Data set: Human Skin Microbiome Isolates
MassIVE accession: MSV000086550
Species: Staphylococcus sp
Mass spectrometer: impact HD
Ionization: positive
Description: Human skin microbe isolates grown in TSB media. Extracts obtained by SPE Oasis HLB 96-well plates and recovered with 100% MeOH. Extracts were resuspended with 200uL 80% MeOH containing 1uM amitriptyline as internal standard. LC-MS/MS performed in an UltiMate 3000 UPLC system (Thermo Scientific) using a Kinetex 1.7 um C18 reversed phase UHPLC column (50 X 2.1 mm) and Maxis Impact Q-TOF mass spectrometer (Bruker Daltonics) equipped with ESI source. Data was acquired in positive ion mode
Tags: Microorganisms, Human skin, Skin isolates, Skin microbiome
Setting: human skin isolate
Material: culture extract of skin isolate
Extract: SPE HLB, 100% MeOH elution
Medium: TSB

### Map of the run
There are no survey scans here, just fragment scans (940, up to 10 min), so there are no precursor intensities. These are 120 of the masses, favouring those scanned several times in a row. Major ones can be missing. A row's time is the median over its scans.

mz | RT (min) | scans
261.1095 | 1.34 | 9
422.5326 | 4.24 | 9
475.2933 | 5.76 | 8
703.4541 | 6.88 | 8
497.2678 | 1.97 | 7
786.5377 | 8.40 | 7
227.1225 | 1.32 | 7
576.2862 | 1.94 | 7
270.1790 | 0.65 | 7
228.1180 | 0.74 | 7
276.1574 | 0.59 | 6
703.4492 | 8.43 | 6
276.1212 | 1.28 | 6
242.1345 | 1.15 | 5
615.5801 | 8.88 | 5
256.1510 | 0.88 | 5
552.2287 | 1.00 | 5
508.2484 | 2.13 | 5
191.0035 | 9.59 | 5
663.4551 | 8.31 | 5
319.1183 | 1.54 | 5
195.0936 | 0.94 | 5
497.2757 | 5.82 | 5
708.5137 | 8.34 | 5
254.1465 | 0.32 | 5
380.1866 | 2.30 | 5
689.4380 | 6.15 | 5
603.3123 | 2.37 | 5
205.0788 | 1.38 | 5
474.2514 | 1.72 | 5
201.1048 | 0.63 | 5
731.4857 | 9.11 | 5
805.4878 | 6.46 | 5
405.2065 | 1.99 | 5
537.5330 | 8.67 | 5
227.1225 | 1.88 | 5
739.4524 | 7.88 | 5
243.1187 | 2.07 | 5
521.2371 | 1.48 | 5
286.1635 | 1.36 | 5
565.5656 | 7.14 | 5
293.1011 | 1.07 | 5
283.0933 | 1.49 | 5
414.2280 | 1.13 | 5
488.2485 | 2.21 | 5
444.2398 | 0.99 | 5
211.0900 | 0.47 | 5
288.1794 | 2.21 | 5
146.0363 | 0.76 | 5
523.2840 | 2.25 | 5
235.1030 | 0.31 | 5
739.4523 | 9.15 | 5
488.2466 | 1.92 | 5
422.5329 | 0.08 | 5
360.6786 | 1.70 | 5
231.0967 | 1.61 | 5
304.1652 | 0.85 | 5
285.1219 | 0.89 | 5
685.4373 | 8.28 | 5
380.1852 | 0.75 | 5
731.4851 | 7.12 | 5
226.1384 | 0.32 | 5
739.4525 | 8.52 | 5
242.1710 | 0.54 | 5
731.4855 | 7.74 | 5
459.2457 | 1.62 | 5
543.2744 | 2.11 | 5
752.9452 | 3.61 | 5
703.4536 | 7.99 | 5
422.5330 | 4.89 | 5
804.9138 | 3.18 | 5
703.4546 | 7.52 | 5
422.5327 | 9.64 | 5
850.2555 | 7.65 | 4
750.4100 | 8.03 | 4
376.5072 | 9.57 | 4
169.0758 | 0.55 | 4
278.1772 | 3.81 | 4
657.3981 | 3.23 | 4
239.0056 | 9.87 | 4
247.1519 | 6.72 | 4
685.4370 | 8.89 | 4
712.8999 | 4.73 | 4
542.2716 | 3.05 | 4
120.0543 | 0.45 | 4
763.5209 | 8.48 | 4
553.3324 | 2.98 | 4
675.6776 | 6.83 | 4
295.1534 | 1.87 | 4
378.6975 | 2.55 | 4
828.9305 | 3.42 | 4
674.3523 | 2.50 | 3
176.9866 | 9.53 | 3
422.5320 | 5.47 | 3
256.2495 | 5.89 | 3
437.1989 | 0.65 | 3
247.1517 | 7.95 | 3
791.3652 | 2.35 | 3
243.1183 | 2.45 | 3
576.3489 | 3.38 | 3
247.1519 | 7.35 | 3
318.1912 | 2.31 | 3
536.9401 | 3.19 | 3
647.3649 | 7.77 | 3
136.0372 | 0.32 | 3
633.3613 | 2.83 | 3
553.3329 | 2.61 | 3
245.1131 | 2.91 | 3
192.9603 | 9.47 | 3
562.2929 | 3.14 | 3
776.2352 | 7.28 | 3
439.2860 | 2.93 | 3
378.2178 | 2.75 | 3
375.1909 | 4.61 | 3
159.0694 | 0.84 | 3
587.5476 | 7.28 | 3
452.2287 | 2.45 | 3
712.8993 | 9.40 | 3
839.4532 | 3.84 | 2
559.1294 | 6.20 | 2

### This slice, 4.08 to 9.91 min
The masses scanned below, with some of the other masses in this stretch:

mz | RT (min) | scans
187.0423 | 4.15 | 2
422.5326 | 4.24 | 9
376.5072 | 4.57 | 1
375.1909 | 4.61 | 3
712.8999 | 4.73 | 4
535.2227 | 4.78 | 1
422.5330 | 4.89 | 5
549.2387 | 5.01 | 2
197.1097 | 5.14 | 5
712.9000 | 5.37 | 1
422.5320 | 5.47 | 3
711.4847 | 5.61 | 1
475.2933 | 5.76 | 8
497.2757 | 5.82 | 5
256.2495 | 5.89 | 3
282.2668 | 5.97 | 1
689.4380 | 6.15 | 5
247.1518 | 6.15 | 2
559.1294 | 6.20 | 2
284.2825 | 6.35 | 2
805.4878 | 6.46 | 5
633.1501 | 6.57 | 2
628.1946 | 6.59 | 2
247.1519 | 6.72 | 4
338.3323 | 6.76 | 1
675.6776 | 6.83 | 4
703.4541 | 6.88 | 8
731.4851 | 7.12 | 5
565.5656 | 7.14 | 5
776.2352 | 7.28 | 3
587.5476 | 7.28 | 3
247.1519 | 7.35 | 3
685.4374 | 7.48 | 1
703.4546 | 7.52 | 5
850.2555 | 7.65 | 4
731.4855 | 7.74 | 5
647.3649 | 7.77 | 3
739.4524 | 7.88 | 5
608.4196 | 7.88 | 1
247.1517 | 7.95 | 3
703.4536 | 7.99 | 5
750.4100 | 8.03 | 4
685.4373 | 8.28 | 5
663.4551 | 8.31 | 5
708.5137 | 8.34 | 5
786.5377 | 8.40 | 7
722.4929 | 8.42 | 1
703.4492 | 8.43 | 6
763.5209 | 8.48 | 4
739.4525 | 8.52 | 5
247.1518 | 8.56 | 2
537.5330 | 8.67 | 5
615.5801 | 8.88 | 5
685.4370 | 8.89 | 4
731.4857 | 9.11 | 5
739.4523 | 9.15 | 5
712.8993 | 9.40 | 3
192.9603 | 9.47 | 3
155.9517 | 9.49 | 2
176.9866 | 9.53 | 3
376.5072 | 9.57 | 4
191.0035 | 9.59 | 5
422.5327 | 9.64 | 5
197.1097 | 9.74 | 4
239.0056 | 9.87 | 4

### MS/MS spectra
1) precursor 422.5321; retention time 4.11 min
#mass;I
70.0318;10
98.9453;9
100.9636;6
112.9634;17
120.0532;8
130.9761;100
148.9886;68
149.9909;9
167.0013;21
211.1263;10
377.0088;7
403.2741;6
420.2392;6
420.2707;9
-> Reads as inorganic or metal-containing ion.

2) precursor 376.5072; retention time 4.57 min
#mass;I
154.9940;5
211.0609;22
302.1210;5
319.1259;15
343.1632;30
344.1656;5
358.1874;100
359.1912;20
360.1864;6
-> Reads as inorganic or metal-containing ion. This scan alone may not settle the call.

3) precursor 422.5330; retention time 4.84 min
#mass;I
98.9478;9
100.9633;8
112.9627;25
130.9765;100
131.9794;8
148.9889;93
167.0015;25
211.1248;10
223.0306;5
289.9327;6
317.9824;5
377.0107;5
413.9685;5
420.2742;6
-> Reads as inorganic or metal-containing ion.

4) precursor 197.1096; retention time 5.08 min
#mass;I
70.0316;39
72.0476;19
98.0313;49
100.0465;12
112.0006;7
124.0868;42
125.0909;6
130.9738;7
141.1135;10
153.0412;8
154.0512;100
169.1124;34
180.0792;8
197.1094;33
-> No formula scored well. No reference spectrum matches.

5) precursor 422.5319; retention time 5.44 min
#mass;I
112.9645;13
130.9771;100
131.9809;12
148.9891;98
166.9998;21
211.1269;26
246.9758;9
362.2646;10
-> Reads as inorganic or metal-containing ion.

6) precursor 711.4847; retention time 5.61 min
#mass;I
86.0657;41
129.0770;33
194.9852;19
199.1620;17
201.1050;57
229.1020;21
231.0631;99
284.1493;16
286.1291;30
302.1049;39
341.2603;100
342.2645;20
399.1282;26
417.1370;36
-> No formula scored well. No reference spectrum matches.

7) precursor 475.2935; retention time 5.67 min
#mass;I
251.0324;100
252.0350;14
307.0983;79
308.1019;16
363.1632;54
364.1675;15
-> Ion formula probably C26H35N8O+. Another ion of the same compound would help confirm this. Some main peaks are unassigned, so the spectrum may be mixed.

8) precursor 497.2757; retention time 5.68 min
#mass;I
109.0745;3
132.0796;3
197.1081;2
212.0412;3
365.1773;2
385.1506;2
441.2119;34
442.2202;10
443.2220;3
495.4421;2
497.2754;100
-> Mass differences fit C4H8 to 441.2119. Ion formula probably C26H34N8NaO+. This scan alone may not settle the call.

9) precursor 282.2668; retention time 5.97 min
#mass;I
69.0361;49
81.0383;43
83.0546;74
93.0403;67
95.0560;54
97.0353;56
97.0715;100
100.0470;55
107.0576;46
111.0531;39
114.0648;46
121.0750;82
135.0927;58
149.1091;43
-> No formula scored well. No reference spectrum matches.

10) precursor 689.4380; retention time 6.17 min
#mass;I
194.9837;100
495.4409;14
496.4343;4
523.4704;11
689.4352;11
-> Ion formula probably C34H67NaO10P+.

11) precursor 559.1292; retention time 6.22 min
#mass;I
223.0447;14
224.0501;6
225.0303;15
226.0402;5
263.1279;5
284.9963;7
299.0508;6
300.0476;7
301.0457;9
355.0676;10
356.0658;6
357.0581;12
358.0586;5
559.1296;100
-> Ion formula probably C26H25ClN6NaO3S+. This scan alone may not settle the call.
Possible structures for C26H25ClN6O3S [M+Na]+ (probability): 0.08 N#CCCN(C1CCCC1)S(=O)(=O)c1ccc(Nc2ncc3c(n2)-c2ccc(Cl)cc2NC(=O)C3)cc1; 0.03 [C-]#[N+]CCN(C1CCCC1)S(=O)(=O)c1ccc(Nc2ncc3c(n2)-c2ccc(Cl)cc2NC(=O)C3)cc1; 0.89 none of these

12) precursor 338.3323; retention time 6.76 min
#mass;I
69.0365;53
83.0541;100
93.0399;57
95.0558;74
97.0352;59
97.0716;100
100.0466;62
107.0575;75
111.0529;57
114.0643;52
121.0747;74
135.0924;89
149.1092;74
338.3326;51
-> No formula scored well. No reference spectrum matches.

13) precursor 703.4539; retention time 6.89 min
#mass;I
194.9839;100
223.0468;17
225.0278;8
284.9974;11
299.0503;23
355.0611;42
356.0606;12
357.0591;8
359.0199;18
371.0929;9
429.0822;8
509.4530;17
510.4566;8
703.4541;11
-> Ion formula probably C35H69NaO10P+.

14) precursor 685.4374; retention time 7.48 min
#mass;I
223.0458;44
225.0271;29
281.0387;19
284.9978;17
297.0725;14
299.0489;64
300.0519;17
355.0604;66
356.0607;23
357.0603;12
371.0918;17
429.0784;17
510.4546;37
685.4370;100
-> Ion formula probably C42H63NaO4P+. Another ion of the same compound would help confirm this.

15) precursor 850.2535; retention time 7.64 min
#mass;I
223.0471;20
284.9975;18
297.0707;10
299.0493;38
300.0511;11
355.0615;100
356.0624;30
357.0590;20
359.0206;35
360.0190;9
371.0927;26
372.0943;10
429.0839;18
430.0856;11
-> Ion formula probably C42H44NO18+. Another ion of the same compound would help confirm this.

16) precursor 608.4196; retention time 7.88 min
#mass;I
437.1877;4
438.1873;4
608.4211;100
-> Ion formula probably C31H64NO6P2+. This scan alone may not settle the call.

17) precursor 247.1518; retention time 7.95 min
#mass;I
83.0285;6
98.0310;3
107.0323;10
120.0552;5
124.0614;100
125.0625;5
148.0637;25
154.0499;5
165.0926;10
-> No formula scored well. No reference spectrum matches.

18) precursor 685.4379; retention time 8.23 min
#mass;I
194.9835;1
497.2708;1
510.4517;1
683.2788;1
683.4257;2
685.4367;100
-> Ion formula C42H63NaO4P+; adduct and structure open. Another ion of the same compound would help confirm this.

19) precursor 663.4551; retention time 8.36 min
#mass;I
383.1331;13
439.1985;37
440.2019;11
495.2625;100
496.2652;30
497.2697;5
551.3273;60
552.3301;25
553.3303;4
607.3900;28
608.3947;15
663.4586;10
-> Mass differences fit C4H8 to 607.3900. Ion formula C42H64O4P+; adduct and structure open. This scan alone may not settle the call.

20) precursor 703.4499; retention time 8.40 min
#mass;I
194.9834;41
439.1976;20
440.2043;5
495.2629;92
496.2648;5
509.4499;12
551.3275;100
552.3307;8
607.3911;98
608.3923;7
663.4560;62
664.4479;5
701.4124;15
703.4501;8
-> Ion formula probably C42H65NaO5P+.

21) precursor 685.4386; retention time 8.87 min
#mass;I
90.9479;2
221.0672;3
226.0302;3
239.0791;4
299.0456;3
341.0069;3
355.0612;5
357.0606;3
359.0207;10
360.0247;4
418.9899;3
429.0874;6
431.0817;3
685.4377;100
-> Ion formula probably C42H63NaO4P+. Another ion of the same compound would help confirm this.

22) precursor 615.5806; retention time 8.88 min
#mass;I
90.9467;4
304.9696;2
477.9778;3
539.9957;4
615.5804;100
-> Reads as inorganic or metal-containing ion.

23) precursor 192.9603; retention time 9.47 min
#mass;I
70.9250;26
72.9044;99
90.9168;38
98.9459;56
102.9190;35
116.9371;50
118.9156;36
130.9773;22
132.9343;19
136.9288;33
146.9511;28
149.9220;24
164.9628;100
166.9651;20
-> Reads as inorganic or metal-containing ion.

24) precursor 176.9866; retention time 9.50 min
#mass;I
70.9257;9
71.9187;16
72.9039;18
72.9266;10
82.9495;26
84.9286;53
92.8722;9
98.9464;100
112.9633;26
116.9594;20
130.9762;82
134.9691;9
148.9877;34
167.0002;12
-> Reads as inorganic or metal-containing ion.

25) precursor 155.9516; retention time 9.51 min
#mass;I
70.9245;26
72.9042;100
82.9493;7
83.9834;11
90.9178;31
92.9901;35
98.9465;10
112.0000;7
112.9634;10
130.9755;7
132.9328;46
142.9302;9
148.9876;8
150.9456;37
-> Reads as inorganic or metal-containing ion.

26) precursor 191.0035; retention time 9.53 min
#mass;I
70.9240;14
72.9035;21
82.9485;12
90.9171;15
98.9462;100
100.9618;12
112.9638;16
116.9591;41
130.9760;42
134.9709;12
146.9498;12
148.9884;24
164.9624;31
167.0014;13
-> Reads as inorganic or metal-containing ion.

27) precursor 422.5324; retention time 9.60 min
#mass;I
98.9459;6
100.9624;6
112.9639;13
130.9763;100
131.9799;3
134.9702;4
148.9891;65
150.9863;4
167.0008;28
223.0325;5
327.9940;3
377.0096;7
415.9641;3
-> Reads as inorganic or metal-containing ion.

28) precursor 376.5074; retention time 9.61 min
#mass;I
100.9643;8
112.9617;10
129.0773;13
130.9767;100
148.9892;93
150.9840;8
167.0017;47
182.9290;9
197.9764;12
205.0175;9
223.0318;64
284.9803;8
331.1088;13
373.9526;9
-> Reads as inorganic or metal-containing ion. This scan alone may not settle the call.

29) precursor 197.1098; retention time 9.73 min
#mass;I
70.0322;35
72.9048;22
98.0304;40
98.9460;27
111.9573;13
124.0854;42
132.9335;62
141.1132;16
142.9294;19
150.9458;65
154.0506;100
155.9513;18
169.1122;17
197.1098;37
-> Reads as inorganic or metal-containing ion. This scan alone may not settle the call.

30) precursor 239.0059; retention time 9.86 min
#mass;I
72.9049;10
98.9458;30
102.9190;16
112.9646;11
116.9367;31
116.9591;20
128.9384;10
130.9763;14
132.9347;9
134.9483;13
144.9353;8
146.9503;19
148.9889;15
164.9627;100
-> Reads as inorganic or metal-containing ion.

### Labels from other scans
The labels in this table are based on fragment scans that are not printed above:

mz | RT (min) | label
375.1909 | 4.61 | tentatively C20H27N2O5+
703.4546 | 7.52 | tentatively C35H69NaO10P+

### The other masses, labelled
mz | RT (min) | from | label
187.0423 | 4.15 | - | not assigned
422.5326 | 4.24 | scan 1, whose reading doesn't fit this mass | not assigned
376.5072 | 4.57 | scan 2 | probably an inorganic or metal-containing ion
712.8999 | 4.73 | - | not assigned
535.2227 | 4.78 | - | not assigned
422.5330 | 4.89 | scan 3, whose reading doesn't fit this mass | not assigned
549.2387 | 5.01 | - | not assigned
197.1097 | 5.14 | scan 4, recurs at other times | not assigned (perhaps background, or a peak's tail)
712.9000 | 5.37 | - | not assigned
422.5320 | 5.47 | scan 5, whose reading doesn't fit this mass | not assigned
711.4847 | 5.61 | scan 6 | not assigned
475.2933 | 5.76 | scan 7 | tentatively C26H35N8O+ (the spectrum may be mixed)
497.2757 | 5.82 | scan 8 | tentatively C26H34N8NaO+
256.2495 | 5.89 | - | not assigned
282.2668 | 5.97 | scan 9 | not assigned
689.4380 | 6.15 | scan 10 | tentatively C34H67NaO10P+
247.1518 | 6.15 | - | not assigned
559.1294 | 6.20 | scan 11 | tentatively C26H25ClN6NaO3S+
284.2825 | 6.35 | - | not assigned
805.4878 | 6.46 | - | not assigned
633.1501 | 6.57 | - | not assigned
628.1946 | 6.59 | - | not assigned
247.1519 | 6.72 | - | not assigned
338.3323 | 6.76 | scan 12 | not assigned
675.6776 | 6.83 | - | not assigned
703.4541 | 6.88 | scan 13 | tentatively C35H69NaO10P+
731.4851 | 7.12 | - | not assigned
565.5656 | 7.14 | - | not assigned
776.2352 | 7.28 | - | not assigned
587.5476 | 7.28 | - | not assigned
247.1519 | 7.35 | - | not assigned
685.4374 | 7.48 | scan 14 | tentatively C42H63NaO4P+
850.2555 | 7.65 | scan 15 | tentatively C42H44NO18+
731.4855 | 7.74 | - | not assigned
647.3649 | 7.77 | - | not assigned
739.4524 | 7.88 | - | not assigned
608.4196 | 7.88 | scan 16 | tentatively C31H64NO6P2+
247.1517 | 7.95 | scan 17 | not assigned
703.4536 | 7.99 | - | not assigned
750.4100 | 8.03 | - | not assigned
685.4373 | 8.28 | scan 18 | probably C42H63NaO4P+
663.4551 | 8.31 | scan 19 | probably C42H64O4P+
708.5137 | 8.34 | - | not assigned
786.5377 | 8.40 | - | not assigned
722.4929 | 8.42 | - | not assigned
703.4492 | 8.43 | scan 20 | tentatively C42H65NaO5P+
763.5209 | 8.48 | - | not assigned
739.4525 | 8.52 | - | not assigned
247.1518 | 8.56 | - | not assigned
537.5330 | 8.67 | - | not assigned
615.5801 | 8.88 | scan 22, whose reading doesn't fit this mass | not assigned
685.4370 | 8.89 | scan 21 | tentatively C42H63NaO4P+
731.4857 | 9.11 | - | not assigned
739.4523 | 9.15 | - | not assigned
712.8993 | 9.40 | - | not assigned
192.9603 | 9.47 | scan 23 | probably an inorganic or metal-containing ion
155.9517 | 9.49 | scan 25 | probably an inorganic or metal-containing ion
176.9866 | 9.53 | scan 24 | probably an inorganic or metal-containing ion
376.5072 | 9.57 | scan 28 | probably an inorganic or metal-containing ion
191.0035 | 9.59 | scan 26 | probably an inorganic or metal-containing ion
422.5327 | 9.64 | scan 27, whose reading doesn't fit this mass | not assigned
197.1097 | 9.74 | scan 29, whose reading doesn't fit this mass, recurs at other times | not assigned (perhaps background, or a peak's tail)
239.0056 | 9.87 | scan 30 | probably an inorganic or metal-containing ion